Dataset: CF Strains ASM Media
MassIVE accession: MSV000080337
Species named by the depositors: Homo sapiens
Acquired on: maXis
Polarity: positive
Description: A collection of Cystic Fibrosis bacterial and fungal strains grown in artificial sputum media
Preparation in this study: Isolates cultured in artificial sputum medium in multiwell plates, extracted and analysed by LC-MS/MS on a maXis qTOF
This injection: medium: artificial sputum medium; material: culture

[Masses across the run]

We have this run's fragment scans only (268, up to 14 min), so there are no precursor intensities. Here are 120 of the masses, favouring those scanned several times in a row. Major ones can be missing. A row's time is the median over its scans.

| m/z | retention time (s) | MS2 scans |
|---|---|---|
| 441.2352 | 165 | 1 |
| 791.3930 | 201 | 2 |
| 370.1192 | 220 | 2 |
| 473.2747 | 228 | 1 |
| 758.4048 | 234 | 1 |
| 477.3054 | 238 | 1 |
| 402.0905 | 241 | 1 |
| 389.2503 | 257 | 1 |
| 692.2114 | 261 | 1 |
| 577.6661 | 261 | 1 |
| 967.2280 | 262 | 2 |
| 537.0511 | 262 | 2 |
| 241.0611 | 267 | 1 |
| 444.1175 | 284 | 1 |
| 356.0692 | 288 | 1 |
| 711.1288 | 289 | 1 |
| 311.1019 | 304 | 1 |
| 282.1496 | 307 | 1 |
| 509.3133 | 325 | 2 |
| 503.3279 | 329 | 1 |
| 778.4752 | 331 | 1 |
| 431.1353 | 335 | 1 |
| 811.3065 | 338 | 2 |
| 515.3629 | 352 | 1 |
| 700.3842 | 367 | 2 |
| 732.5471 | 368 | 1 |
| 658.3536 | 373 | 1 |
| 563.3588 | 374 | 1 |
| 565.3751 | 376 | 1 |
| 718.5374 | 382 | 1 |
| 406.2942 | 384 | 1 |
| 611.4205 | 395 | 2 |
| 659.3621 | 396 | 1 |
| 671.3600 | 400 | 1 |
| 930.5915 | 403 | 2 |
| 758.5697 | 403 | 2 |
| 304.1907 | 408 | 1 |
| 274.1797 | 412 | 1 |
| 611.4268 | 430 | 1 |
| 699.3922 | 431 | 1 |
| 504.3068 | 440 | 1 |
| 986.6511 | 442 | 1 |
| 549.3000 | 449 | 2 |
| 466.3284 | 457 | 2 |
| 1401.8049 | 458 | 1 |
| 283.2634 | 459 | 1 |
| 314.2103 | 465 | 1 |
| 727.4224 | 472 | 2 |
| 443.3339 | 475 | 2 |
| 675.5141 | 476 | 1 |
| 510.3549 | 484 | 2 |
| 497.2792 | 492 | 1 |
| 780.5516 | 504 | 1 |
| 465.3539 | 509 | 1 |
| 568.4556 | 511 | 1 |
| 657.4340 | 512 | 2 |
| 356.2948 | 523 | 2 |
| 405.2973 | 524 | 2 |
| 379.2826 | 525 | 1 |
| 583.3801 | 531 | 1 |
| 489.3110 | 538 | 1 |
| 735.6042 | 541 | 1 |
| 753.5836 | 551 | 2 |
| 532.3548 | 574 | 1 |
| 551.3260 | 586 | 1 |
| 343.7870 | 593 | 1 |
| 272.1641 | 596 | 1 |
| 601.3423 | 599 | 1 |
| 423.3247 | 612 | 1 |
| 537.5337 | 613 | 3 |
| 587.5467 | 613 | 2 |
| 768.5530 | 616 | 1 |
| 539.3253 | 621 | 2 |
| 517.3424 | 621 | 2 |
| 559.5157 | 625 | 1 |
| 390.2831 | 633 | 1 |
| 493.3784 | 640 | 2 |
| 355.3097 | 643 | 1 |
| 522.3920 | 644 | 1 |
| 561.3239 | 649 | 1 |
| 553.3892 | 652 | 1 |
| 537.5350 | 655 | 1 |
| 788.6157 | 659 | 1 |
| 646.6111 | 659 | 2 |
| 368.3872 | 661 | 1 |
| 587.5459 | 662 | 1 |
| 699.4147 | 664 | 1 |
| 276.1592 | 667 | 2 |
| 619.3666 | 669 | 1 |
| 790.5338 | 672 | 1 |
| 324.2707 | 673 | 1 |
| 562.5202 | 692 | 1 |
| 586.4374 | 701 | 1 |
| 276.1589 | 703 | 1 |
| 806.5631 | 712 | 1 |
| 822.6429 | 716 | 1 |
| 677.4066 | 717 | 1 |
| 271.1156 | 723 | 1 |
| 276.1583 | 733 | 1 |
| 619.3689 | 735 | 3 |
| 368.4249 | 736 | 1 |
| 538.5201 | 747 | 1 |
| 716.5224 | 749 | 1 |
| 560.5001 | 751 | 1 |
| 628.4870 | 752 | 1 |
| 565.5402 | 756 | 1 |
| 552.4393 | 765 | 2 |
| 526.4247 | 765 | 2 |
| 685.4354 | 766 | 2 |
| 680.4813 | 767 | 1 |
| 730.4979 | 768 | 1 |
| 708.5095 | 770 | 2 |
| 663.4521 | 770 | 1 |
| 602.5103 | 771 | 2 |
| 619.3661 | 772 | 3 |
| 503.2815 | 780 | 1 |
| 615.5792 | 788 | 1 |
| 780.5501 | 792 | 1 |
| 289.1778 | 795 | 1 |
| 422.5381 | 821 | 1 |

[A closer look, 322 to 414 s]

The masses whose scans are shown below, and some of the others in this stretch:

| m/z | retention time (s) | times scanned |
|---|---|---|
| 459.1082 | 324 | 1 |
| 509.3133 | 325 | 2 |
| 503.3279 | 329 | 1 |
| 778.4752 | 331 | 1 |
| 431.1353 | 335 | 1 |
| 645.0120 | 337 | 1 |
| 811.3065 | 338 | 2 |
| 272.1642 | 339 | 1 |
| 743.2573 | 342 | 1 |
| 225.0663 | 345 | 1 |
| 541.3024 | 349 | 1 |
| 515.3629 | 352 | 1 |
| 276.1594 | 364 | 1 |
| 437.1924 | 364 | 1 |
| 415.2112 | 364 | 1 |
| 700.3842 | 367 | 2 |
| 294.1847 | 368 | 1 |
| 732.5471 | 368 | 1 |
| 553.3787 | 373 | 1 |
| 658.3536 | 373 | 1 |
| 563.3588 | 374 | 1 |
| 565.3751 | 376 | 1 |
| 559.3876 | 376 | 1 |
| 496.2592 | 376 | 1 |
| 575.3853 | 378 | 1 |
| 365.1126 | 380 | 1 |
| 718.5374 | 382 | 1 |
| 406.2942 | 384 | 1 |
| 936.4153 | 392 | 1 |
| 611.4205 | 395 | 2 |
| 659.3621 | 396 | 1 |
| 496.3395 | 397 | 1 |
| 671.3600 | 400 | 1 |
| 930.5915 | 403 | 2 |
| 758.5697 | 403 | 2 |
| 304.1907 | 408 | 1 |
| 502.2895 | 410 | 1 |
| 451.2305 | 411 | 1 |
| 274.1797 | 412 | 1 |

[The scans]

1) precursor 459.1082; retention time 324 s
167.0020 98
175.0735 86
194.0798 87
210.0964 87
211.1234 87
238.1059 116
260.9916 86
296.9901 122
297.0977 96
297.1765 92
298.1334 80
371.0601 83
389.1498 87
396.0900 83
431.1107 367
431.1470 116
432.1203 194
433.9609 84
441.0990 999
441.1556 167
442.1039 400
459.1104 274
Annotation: Precursor loses H2O to 441.0990, CO to 431.1107. No formula scored well. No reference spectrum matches.

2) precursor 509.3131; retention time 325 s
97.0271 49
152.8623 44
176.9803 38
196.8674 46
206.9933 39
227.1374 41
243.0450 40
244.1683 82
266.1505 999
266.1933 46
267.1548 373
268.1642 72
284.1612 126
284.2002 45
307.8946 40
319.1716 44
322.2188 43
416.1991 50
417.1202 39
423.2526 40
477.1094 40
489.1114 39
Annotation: Ion formula C32H42N2NaO2+; adduct and structure open. This ion alone may not settle the call.
Peaks: 266.1505 = C16H21NNaO+; 284.1612 = C16H23NNaO2+; 319.1716 = C22H23O2+ loss of C10H19N2Na; 322.2188 = C22H28NO+ loss of C10H14NNaO

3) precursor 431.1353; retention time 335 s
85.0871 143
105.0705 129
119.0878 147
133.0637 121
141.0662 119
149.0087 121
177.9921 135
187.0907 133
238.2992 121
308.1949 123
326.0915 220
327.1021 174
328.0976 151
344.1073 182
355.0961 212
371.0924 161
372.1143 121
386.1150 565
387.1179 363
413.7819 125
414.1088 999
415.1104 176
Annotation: Precursor loses NH3 to 414.1088, CH3NO to 386.1150. Fragments with one fitting formula: 105.0705 C8H9+. No formula scored well. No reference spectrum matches.

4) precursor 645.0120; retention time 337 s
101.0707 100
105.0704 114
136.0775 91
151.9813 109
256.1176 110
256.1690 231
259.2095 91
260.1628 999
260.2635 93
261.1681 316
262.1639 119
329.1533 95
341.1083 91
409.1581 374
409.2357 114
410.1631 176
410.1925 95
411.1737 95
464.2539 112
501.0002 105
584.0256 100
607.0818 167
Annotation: Fragments with one fitting formula: 105.0704 C8H9+, 101.0707 C4H9N2O+. No formula scored well. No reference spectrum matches.

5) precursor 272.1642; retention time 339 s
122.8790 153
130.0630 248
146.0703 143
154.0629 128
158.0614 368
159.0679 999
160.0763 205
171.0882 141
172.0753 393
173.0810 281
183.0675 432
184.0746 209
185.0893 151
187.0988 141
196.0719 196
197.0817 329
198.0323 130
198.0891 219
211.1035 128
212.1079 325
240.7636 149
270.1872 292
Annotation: [M+H]+ of C17H21NO2; a weak lead is HMHQ-N-oxide:db, CCCCC=CCc1c(C)c(O)c2ccccc2[n+]1[O-] or something close to it.

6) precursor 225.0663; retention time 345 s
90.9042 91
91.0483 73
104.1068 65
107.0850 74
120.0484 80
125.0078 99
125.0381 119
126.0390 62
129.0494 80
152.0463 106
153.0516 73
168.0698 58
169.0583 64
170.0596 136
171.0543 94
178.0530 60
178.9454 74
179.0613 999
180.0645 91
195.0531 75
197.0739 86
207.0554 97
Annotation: Tentatively phenazine-1-carboxylic acid, O=C(O)c1cccc2nc3ccccc3nc12 (C13H8N2O2, [M+H]+). Likely class: Diazanaphthalenes.
Peaks: 170.0596 = C11H8NO+ loss of C2HNO; 171.0543 = C10H7N2O+ loss of C3H2O; 179.0613 = C12H7N2+ loss of CH2O2; 207.0554 = C13H7N2O+ loss of H2O
Candidates for C13H8N2O2 [M+H]+, with the chance of each: phenazine-1-carboxylic acid, O=C(O)c1cccc2nc3ccccc3nc12 0.58; other 0.42

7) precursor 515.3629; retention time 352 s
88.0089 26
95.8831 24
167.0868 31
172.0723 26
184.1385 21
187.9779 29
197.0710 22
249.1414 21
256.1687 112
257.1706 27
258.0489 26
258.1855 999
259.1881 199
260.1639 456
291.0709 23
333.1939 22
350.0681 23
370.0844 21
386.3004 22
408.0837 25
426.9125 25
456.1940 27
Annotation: Ion formula C34H47N2O2+; adduct and structure open. A better scan would help confirm this.
Peaks: 256.1687 = C17H22NO+; 258.1855 = C17H24NO+; 260.1639 = C16H22NO2+

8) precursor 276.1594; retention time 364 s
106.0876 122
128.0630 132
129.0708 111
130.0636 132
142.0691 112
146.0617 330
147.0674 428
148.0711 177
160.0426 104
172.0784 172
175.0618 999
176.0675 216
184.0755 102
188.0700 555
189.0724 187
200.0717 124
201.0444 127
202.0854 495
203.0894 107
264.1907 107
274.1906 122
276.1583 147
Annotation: C16H22NO3+; most likely C16H21NO3 as [M+H]+. No structure assigned.
Peaks: 106.0876 = C4H12NO2+ loss of C12H10O; 129.0708 = C10H9+ loss of C6H13NO3; 188.0700 = C11H10NO2+ loss of C5H12O; 202.0854 = C12H12NO2+ loss of C4H10O; 276.1583 = precursor
Candidates for C16H21NO3 [M+H]+, with the chance of each: 3-hydroxy-2-(7-hydroxyheptyl)-1H-quinolin-4-one, OCCCCCCCc1nc2ccccc2c(O)c1O (in silico) 0.08; 3-hydroxy-2-(1-hydroxyheptyl)-1H-quinolin-4-one, CCCCCCC(O)c1[nH]c2ccccc2c(=O)c1O 0.03; other 0.89

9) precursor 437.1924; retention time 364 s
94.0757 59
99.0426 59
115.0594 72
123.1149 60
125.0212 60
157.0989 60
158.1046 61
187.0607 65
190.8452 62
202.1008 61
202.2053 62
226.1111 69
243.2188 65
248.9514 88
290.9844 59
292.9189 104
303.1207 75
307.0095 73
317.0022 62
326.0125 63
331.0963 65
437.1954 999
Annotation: Ion formula probably C24H30NaO6+. A better scan would help confirm this.

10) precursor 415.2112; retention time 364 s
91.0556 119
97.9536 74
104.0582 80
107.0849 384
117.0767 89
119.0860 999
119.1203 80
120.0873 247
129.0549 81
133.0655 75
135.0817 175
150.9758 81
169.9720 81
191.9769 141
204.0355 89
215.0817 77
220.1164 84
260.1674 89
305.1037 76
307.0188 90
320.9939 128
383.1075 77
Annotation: C24H31O6+; most likely C24H30O6 as [M+H]+. No structure assigned. A better scan would help confirm this.
Peaks: 91.0556 = C7H7+; 107.0849 = C8H11+; 119.0860 = C9H11+; 129.0549 = C6H9O3+; 133.0655 = C9H9O+; 135.0817 = C9H11O+; 305.1037 = C16H17O6+ loss of C8H14

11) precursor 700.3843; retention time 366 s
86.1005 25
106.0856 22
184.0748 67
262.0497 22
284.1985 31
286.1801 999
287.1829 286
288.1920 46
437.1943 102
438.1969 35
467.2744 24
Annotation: No formula scored well. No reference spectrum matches.

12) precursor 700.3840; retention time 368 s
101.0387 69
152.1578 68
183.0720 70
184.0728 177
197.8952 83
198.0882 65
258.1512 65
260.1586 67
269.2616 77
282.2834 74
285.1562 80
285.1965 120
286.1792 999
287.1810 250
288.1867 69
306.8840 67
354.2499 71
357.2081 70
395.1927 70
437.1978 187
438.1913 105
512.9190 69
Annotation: Fragments with one fitting formula: 101.0387 C8H5+. No formula scored well. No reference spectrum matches.

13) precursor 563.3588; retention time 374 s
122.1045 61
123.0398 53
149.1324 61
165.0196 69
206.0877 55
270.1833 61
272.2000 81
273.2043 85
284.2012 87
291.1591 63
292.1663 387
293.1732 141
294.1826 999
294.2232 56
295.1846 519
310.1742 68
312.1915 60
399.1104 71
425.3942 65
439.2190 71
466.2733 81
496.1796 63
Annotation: Fragments with one fitting formula: 149.1324 C11H17+. No formula scored well. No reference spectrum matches.

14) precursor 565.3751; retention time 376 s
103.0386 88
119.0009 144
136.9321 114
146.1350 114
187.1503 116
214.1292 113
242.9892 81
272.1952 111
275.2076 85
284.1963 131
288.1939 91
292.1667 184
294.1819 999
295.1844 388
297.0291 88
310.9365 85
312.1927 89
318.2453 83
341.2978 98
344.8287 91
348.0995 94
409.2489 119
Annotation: Ion formula probably C36H50N2NaO2+. This ion alone may not settle the call.
Peaks: 275.2076 = C15H28N2NaO+; 284.1963 = C17H27NNaO+; 292.1667 = C18H23NNaO+; 294.1819 = C18H25NNaO+; 312.1927 = C18H27NNaO2+; 318.2453 = C20H32NO2+; 341.2978 = C23H37N2+; 409.2489 = C28H34NaO+ loss of C8H16N2O

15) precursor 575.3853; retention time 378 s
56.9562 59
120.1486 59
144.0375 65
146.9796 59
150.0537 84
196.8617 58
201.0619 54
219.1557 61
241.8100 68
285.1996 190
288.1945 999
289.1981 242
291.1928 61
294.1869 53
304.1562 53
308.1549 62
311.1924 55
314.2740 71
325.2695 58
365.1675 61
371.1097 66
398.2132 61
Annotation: Ion formula probably C36H51N2O4+. This ion alone may not settle the call.
Peaks: 150.0537 = C8H8NO2+; 288.1945 = C18H26NO2+; 294.1869 = C20H24NO+; 304.1562 = C17H22NO4+

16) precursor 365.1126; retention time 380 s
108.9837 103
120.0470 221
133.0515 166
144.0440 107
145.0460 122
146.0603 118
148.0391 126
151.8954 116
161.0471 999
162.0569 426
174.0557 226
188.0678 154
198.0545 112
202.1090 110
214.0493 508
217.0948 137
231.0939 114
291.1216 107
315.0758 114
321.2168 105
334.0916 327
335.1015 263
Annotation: Ion formula probably C20H17N2O5+.
Peaks: 144.0440 = C9H6NO+; 146.0603 = C9H8NO+; 148.0391 = C8H6NO2+; 174.0557 = C10H8NO2+ loss of C10H9NO3; 198.0545 = C12H8NO2+ loss of C8H9NO3; 214.0493 = C12H8NO3+ loss of C8H9NO2; 315.0758 = C19H11N2O3+; 335.1015 = C19H15N2O4+ loss of CH2O
Candidates for C20H16N2O5 [M+H]+, with the chance of each: COc1ccccc1N1C(=O)CC(Nc2ccc3oc(=O)ccc3c2)C1=O 0.09; COc1ccc(N2C(=O)CC(Nc3ccc4oc(=O)ccc4c3)C2=O)cc1 0.06; COC(=O)c1ccccc1NC(=O)c1c(O)c2cccc3c2n(c1=O)CC3 0.04; other 0.81

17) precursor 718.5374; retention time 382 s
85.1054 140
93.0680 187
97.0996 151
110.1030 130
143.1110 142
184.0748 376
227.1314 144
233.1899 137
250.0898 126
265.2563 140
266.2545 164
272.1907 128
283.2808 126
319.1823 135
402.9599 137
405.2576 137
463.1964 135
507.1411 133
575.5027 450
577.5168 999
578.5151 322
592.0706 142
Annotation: Ion formula C39H77NO8P+; adduct and structure open.

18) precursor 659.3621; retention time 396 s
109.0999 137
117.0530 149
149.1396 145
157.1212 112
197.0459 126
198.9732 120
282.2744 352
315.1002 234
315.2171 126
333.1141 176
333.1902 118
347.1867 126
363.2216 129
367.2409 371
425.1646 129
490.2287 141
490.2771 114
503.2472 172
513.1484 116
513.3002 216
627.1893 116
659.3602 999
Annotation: Ion formula probably C31H56NaO13+. A better scan would help confirm this.

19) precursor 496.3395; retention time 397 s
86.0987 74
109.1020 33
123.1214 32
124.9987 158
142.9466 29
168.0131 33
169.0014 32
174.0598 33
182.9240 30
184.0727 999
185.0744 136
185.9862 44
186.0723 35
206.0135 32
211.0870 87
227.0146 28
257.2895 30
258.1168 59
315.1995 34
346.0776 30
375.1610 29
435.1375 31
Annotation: Ion formula C24H51NO7P+; adduct and structure open. Likely class: Glycerophospholipids.
Peaks: 124.9987 = C2H6O4P+; 184.0727 = C5H15NO4P+

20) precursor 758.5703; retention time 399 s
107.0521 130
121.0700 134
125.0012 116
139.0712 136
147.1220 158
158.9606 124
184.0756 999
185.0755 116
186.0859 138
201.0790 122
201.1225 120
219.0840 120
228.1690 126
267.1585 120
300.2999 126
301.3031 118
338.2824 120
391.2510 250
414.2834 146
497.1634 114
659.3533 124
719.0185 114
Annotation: Ion formula probably C42H81NO8P+.

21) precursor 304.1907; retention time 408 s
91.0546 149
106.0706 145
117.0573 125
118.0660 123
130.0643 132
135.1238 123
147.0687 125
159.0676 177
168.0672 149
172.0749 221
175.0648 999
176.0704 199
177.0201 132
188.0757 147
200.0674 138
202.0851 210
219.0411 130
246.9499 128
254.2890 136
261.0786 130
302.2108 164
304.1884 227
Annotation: Ion formula C18H26NO3+; adduct and structure open. Some main peaks are unassigned, so the spectrum may be mixed.

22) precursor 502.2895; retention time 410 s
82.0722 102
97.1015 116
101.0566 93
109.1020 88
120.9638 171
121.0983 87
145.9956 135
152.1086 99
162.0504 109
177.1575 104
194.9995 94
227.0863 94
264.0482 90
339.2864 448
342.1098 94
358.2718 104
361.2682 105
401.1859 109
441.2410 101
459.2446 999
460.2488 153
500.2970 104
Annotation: Likely the lipid LPE 18:1 (C23H46NO7P, [M+Na]+).
Peaks: 97.1015 = C7H13+; 109.1020 = C8H13+; 339.2864 = C19H40NaO3+ loss of C4H6NO4P; 441.2410 = C21H39NaO6P+ loss of C2H7NO; 459.2446 = C21H41NaO7P+ loss of C2H5N

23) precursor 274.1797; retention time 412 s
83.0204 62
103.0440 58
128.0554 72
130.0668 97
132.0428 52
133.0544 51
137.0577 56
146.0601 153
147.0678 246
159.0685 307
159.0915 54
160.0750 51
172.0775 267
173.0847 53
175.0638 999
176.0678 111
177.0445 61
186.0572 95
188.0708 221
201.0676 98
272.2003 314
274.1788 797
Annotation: C17H24NO2+; most likely C17H23NO2 as [M+H]+. No structure assigned. Likely class: Quinolines and derivatives.
Peaks: 146.0601 = C9H8NO+ loss of C8H16O; 160.0750 = C10H10NO+ loss of C7H14O; 188.0708 = C11H10NO2+ loss of C6H14; 274.1788 = precursor
Candidates for C17H23NO2 [M+H]+, with the chance of each: 1-hydroxy-2-octylquinolin-4-one, CCCCCCCCc1cc(=O)c2ccccc2n1O 0.11; 3-hydroxy-2-octyl-1H-quinolin-4-one, CCCCCCCCc1nc2ccccc2c(O)c1O (in silico) 0.11; 2-heptyl-1-methoxy-4(1H)-quinolinone, CCCCCCCc1cc(=O)c2ccccc2n1OC 0.07; CCCCCCCc1[nH]c2ccccc2c(=O)c1OC (in silico) 0.03; other 0.68

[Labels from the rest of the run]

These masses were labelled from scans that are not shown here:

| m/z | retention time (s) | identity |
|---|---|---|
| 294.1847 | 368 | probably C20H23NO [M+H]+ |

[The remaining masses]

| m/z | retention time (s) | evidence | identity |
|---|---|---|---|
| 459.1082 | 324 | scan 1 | unlabelled |
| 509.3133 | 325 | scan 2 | probably C32H42N2NaO2+ |
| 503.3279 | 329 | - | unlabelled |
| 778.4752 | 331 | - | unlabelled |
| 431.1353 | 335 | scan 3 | unlabelled |
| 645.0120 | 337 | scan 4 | unlabelled |
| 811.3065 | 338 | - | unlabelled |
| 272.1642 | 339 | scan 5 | tentatively HMHQ-N-oxide:db or an isomer, C17H21NO2 [M+H]+ |
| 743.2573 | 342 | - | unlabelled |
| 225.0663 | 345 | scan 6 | tentatively phenazine-1-carboxylic acid, C13H8N2O2 [M+H]+ |
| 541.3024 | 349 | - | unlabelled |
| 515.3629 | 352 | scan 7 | probably C34H47N2O2+ |
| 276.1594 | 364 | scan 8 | probably C16H21NO3 [M+H]+ |
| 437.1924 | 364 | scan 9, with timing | probably [M+Na]+ of the molecule that gives 415.2112 (C24H30O6) |
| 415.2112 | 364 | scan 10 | probably C24H30O6 [M+H]+ |
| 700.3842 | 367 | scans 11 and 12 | unlabelled |
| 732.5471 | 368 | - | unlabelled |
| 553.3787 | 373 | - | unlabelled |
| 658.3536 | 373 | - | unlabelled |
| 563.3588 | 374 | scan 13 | unlabelled |
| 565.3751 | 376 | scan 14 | tentatively C36H50N2NaO2+ |
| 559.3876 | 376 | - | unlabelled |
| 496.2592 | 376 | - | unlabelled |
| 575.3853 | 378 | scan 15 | tentatively C36H51N2O4+ |
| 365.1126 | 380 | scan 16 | tentatively C20H17N2O5+ |
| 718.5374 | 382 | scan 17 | probably C39H77NO8P+ |
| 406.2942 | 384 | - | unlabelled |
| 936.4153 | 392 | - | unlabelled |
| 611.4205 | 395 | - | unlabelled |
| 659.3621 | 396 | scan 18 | tentatively C31H56NaO13+ |
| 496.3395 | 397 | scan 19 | C24H51NO7P+ |
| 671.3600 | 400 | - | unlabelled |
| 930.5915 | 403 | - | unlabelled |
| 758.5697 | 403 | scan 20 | tentatively C42H81NO8P+ |
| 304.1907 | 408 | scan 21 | probably C18H26NO3+ (the spectrum may be mixed) |
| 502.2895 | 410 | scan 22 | likely LPE 18:1, C23H46NO7P [M+Na]+ |
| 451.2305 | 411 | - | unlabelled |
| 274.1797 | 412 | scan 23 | probably C17H23NO2 [M+H]+ |

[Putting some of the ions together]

- At 364 s, 2 masses probably come from one molecule, C24H30O6: 415.2112 [M+H]+ and 437.1924 [M+Na]+.